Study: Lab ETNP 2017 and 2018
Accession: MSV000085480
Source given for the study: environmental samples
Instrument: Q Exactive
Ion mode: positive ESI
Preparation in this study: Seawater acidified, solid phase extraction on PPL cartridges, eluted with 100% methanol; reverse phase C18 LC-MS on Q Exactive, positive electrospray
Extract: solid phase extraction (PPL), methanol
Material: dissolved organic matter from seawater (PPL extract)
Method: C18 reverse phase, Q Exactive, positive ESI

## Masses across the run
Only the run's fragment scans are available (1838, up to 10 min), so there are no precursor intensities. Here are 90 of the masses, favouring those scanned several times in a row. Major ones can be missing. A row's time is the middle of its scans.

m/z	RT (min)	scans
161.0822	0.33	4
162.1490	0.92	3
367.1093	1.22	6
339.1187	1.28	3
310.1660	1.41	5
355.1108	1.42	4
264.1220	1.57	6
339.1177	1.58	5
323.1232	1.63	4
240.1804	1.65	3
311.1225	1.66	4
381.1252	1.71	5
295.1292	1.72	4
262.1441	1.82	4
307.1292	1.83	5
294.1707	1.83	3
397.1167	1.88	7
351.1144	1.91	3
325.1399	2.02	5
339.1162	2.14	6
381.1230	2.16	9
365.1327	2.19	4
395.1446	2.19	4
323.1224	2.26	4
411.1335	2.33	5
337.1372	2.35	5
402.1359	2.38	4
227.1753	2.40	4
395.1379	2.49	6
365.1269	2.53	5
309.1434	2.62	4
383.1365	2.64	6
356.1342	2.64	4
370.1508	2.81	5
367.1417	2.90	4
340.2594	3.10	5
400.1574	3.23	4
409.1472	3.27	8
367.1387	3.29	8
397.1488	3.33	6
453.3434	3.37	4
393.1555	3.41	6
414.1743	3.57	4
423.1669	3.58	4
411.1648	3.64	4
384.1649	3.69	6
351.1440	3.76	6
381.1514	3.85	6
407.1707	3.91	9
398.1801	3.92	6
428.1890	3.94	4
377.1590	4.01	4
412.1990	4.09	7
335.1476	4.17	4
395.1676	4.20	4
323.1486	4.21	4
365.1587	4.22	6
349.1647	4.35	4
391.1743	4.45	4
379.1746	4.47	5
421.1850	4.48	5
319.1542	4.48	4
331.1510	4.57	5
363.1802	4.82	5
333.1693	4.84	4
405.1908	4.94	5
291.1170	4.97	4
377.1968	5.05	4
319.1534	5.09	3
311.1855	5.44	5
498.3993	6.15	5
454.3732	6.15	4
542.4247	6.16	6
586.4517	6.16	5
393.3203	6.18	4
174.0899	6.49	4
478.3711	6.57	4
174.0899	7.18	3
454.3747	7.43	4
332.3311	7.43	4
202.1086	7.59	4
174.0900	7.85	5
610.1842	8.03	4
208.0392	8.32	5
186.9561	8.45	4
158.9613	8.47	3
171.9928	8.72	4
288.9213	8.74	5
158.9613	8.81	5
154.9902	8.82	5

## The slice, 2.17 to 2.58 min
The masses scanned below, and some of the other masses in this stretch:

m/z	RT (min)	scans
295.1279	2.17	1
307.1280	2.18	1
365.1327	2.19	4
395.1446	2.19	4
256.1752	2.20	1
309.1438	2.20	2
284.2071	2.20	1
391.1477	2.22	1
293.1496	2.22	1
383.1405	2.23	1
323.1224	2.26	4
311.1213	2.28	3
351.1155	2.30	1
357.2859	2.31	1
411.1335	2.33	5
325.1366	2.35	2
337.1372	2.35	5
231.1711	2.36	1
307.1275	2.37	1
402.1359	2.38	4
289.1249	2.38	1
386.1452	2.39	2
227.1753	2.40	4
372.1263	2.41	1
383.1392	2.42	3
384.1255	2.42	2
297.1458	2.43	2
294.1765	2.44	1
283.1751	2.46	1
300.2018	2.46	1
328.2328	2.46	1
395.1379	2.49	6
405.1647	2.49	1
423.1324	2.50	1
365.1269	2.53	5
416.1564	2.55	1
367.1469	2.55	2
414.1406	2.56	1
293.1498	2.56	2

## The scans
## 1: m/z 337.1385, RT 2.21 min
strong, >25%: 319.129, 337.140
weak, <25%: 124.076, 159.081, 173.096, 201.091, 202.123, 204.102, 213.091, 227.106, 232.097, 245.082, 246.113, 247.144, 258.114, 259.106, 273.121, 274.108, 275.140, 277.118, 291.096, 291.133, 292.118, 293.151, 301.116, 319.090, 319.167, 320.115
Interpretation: Best ion formula, uncertain: C16H21N2O6+. (p = 0.85).
Peak formulas, by exact mass: 337.140 precursor; 319.129 C16H19N2O5+; 293.151 C15H21N2O4+; 292.118 C15H18NO5+; 291.133 C15H19N2O4+; 277.118 C14H17N2O4+; 275.140 C15H19N2O3+; 274.108 C15H16NO4+; 273.121 C12H19NO6+•; 247.144 C14H19N2O2+; 246.113 C14H16NO3+; 245.082 C14H13O4+; 232.097 C13H14NO3+; 227.106 C15H15O2+; 213.091 C14H13O2+; 204.102 C12H14NO2+; 202.123 C13H16NO+; 201.091 C13H13O2+; 173.096 C12H13O+; 159.081 C11H11O+; 124.076 C7H10NO+

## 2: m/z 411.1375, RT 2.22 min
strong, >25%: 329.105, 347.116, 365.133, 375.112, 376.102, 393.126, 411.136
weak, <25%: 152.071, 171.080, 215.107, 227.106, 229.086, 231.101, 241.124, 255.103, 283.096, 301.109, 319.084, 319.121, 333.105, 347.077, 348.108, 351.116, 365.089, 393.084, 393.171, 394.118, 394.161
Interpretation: Mass differences fit H2O to 393.126, CH2O2 to 365.133, C2H4O2 to 351.116. Fragments with one fitting formula: 152.071 C8H10NO2+.

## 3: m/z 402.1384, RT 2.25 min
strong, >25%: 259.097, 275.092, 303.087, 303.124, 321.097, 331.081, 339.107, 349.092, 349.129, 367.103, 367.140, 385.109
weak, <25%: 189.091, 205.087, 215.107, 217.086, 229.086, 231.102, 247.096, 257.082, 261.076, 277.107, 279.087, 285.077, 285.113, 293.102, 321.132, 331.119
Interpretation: Likely formula C17H20O10 ([M+NH4]+, ion C17H24NO10+). (p = 0.98).
Peak formulas, by exact mass: 367.103 C17H19O9+; 349.092 C17H17O8+; 339.107 C16H19O8+; 331.081 C17H15O7+; 321.097 C16H17O7+; 303.087 C16H15O6+; 293.102 C15H17O6+; 285.077 C16H13O5+; 279.087 C14H15O6+; 277.107 C15H17O5+; 275.092 C15H15O5+; 261.076 C14H13O5+; 259.097 C15H15O4+; 257.082 C15H13O4+; 247.096 C14H15O4+; 231.102 C14H15O3+; 229.086 C14H13O3+; 217.086 C13H13O3+; 215.107 C14H15O2+; 205.087 C12H13O3+; 189.091 C12H13O2+

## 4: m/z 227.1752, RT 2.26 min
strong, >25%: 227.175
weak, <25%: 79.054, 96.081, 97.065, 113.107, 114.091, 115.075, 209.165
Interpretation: Composition C12H23N2O2+; not identified further. (p = 0.99).
Peak formulas, by exact mass: 227.175 precursor; 209.165 C12H21N2O+; 115.075 C6H11O2+; 114.091 C6H12NO+; 113.107 C6H13N2+; 96.081 C6H10N+; 79.054 C6H7+

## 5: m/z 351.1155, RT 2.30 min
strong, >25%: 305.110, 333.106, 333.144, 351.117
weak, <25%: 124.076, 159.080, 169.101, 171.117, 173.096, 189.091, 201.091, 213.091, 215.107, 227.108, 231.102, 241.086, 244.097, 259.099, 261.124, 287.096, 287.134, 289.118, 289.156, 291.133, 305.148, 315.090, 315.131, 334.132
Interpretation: Mass differences fit H2O to 333.106, CH2O2 to 305.110. Fragments with one fitting formula: 171.117 C13H15+, 169.101 C13H13+, 124.076 C7H10NO+.

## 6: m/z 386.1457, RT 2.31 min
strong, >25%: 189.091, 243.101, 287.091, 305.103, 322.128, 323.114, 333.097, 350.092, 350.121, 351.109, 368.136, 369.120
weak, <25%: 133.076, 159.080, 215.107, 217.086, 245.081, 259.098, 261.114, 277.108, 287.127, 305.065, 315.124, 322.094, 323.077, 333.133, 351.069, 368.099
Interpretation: Composition C17H24NO9+; not identified further. (p = 1.00).
Peak formulas, by exact mass: 351.109 C17H19O8+; 333.097 C17H17O7+; 323.114 C16H19O7+; 323.077 C15H15O8+; 322.128 C16H20NO6+; 305.103 C16H17O6+; 305.065 C15H13O7+; 287.091 C16H15O5+; 277.108 C15H17O5+; 245.081 C14H13O4+; 243.101 C15H15O3+; 217.086 C13H13O3+; 215.107 C14H15O2+; 189.091 C12H13O2+; 159.080 C11H11O+

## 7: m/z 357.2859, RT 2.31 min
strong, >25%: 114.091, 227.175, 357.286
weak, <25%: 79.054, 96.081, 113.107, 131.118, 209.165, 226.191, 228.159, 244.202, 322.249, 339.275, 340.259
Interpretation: Likely formula C18H36N4O3 ([M+H]+, ion C18H37N4O3+). (p = 0.99).
Chance of each structure for C18H36N4O3 [M+H]+: NCCCCCC(=O)NCCCCCC(=O)NCCCCCC(N)=O (in silico): 0.21; not listed: 0.79
Peak formulas, by exact mass: 357.286 precursor; 340.259 C18H34N3O3+; 339.275 C18H35N4O2+; 322.249 C18H32N3O2+; 244.202 C12H26N3O2+; 227.175 C12H23N2O2+; 226.191 C12H24N3O+; 209.165 C12H21N2O+; 131.118 C6H15N2O+; 114.091 C6H12NO+; 113.107 C6H13N2+; 96.081 C6H10N+

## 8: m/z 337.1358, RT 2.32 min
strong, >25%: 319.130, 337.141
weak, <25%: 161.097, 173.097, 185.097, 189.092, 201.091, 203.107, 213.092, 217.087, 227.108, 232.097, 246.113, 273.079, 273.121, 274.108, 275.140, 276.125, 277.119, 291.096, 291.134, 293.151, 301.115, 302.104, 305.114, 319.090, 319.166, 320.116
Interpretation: Mass differences fit 2 H2O to 301.115.

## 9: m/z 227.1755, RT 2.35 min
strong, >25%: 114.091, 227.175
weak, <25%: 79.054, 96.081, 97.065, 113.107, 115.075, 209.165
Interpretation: Composition C12H23N2O2+; not identified further. (p = 0.99).
Peak formulas, by exact mass: 227.175 precursor; 209.165 C12H21N2O+; 114.091 C6H12NO+; 113.107 C6H13N2+; 96.081 C6H10N+; 79.054 C6H7+

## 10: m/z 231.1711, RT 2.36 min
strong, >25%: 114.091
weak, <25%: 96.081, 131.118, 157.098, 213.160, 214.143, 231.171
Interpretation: Composition C11H23N2O3+; not identified further. (p = 0.96).
Chance of each structure for C11H22N2O3 [M+H]+: 6-(5-hydroxypentanoylamino)hexanamide, NC(=O)CCCCCNC(=O)CCCCO: 0.25; not listed: 0.75
Peak formulas, by exact mass: 231.171 precursor; 214.143 C11H20NO3+; 213.160 C11H21N2O2+; 131.118 C6H15N2O+; 114.091 C6H12NO+

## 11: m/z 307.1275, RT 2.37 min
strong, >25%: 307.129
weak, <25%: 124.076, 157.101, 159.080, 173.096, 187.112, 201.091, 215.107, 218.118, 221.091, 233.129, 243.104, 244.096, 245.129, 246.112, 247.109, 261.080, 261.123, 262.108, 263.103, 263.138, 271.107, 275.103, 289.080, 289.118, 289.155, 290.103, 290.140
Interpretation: Composition C15H19N2O5+; not identified further. (p = 1.00).
Peak formulas, by exact mass: 307.129 precursor; 290.103 C15H16NO5+; 289.118 C15H17N2O4+; 275.103 C14H15N2O4+; 271.107 C15H15N2O3+; 263.138 C14H19N2O3+; 263.103 C13H15N2O4+; 262.108 C14H16NO4+; 261.123 C14H17N2O3+; 247.109 C13H15N2O3+; 246.112 C14H16NO3+; 245.129 C14H17N2O2+; 244.096 C14H14NO3+; 233.129 C13H17N2O2+; 221.091 C11H13N2O3+; 218.118 C13H16NO2+; 215.107 C14H15O2+; 201.091 C13H13O2+; 187.112 C13H15O+; 173.096 C12H13O+; 159.080 C11H11O+; 157.101 C12H13+; 124.076 C7H10NO+

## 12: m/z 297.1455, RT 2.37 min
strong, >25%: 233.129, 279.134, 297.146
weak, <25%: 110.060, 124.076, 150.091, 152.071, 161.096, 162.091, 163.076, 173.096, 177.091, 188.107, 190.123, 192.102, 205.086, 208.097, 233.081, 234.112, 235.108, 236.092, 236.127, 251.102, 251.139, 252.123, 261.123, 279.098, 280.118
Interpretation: Composition C14H21N2O5+; not identified further. (p = 0.99).
Peak formulas, by exact mass: 297.146 precursor; 280.118 C14H18NO5+; 279.134 C14H19N2O4+; 261.123 C14H17N2O3+; 252.123 C13H18NO4+; 251.139 C13H19N2O3+; 251.102 C12H15N2O4+; 236.092 C12H14NO4+; 235.108 C12H15N2O3+; 234.112 C13H16NO3+; 233.129 C13H17N2O2+; 233.081 C13H13O4+; 208.097 C11H14NO3+; 205.086 C12H13O3+; 192.102 C11H14NO2+; 190.123 C12H16NO+; 188.107 C12H14NO+; 177.091 C11H13O2+; 173.096 C12H13O+; 163.076 C10H11O2+; 162.091 C10H12NO+; 161.096 C11H13O+; 152.071 C8H10NO2+; 150.091 C9H12NO+; 124.076 C7H10NO+; 110.060 C6H8NO+

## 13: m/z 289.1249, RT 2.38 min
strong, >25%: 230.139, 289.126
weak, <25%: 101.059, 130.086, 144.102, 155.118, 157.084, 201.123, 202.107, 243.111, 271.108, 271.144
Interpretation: Mass differences fit C5H8O4 to 157.084.

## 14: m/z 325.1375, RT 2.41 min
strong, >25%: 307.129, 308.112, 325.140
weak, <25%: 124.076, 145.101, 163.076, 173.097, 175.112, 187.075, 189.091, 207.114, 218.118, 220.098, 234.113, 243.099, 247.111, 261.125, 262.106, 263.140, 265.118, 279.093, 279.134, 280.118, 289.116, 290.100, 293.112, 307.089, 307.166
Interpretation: Composition C15H21N2O6+; not identified further. (p = 1.00).
Peak formulas, by exact mass: 325.140 precursor; 308.112 C15H18NO6+; 307.129 C15H19N2O5+; 293.112 C14H17N2O5+; 280.118 C14H18NO5+; 279.134 C14H19N2O4+; 265.118 C13H17N2O4+; 263.140 C14H19N2O3+; 262.106 C14H16NO4+; 234.113 C13H16NO3+; 218.118 C13H16NO2+; 189.091 C12H13O2+; 187.075 C12H11O2+; 175.112 C12H15O+; 173.097 C12H13O+; 163.076 C10H11O2+; 145.101 C11H13+; 124.076 C7H10NO+

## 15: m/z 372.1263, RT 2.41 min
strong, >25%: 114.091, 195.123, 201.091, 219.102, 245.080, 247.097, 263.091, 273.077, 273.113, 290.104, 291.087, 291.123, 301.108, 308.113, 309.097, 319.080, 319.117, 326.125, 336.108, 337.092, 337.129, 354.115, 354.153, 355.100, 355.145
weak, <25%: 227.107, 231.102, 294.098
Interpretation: Composition C16H22NO9+; not identified further. (p = 1.00).
Peak formulas, by exact mass: 337.092 C16H17O8+; 336.108 C16H18NO7+; 326.125 C15H20NO7+; 319.080 C16H15O7+; 309.097 C15H17O7+; 308.113 C15H18NO6+; 294.098 C14H16NO6+; 291.087 C15H15O6+; 263.091 C14H15O5+; 247.097 C14H15O4+; 245.080 C14H13O4+; 231.102 C14H15O3+; 227.107 C15H15O2+; 219.102 C13H15O3+; 201.091 C13H13O2+

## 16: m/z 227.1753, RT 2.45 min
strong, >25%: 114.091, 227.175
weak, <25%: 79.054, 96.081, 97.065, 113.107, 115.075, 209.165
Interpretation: Composition C12H23N2O2+; not identified further. (p = 0.99).
Peak formulas, by exact mass: 227.175 precursor; 209.165 C12H21N2O+; 114.091 C6H12NO+; 113.107 C6H13N2+; 96.081 C6H10N+; 79.054 C6H7+

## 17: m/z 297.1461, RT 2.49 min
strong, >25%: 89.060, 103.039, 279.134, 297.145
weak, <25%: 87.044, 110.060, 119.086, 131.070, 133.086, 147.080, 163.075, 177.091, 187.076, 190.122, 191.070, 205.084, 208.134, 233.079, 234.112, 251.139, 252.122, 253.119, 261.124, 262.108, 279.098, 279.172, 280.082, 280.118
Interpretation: Composition C14H21N2O5+; not identified further. (p = 0.99).
Peak formulas, by exact mass: 297.145 precursor; 280.118 C14H18NO5+; 279.134 C14H19N2O4+; 262.108 C14H16NO4+; 261.124 C14H17N2O3+; 253.119 C12H17N2O4+; 251.139 C13H19N2O3+; 234.112 C13H16NO3+; 208.134 C12H18NO2+; 191.070 C11H11O3+; 190.122 C12H16NO+; 187.076 C12H11O2+; 177.091 C11H13O2+; 163.075 C10H11O2+; 147.080 C10H11O+; 133.086 C6H13O3+; 131.070 C6H11O3+; 119.086 C9H11+; 110.060 C6H8NO+; 103.039 C4H7O3+; 89.060 C4H9O2+; 87.044 C4H7O2+

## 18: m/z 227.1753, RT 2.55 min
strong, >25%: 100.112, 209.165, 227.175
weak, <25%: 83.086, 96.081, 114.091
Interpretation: Composition C12H23N2O2+; not identified further. (p = 1.00).
Peak formulas, by exact mass: 227.175 precursor; 209.165 C12H21N2O+; 114.091 C6H12NO+; 100.112 C6H14N+; 96.081 C6H10N+; 83.086 C6H11+

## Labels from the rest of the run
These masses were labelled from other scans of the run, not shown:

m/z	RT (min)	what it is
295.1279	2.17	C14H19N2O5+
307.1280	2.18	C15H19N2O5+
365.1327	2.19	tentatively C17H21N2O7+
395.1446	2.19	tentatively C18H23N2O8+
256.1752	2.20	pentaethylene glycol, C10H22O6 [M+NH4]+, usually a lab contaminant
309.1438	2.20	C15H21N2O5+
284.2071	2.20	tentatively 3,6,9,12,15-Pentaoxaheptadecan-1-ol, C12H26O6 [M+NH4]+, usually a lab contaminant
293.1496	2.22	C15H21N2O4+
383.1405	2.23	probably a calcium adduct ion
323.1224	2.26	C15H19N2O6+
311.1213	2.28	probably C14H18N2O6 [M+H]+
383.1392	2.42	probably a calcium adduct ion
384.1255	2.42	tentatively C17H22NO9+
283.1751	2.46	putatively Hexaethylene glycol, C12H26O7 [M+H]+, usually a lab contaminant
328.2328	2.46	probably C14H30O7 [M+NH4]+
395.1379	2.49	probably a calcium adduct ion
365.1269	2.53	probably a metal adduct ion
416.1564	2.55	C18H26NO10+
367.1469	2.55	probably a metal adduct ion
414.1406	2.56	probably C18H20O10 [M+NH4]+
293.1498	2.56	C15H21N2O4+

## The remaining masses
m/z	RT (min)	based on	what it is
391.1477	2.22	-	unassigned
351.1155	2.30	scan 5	unassigned
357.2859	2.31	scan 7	probably C18H36N4O3 [M+H]+
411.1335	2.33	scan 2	unassigned
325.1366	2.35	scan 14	C15H21N2O6+
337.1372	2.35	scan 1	tentatively C16H21N2O6+
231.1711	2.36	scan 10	C11H23N2O3+
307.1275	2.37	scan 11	C15H19N2O5+
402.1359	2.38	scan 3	probably C17H20O10 [M+NH4]+
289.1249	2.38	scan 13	unassigned
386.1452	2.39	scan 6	C17H24NO9+
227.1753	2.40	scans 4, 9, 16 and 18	C12H23N2O2+
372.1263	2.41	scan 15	C16H22NO9+
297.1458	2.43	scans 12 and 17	C14H21N2O5+
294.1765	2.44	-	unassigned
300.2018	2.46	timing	probably [M+NH4]+ of the molecule that gives 283.1751 (putatively Hexaethylene glycol), usually a lab contaminant
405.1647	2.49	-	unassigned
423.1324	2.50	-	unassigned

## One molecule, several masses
- At 2.46 min, 2 masses probably come from one molecule, putatively Hexaethylene glycol (C12H26O7), usually a lab contaminant: 283.1751 [M+H]+ and 300.2018 [M+NH4]+.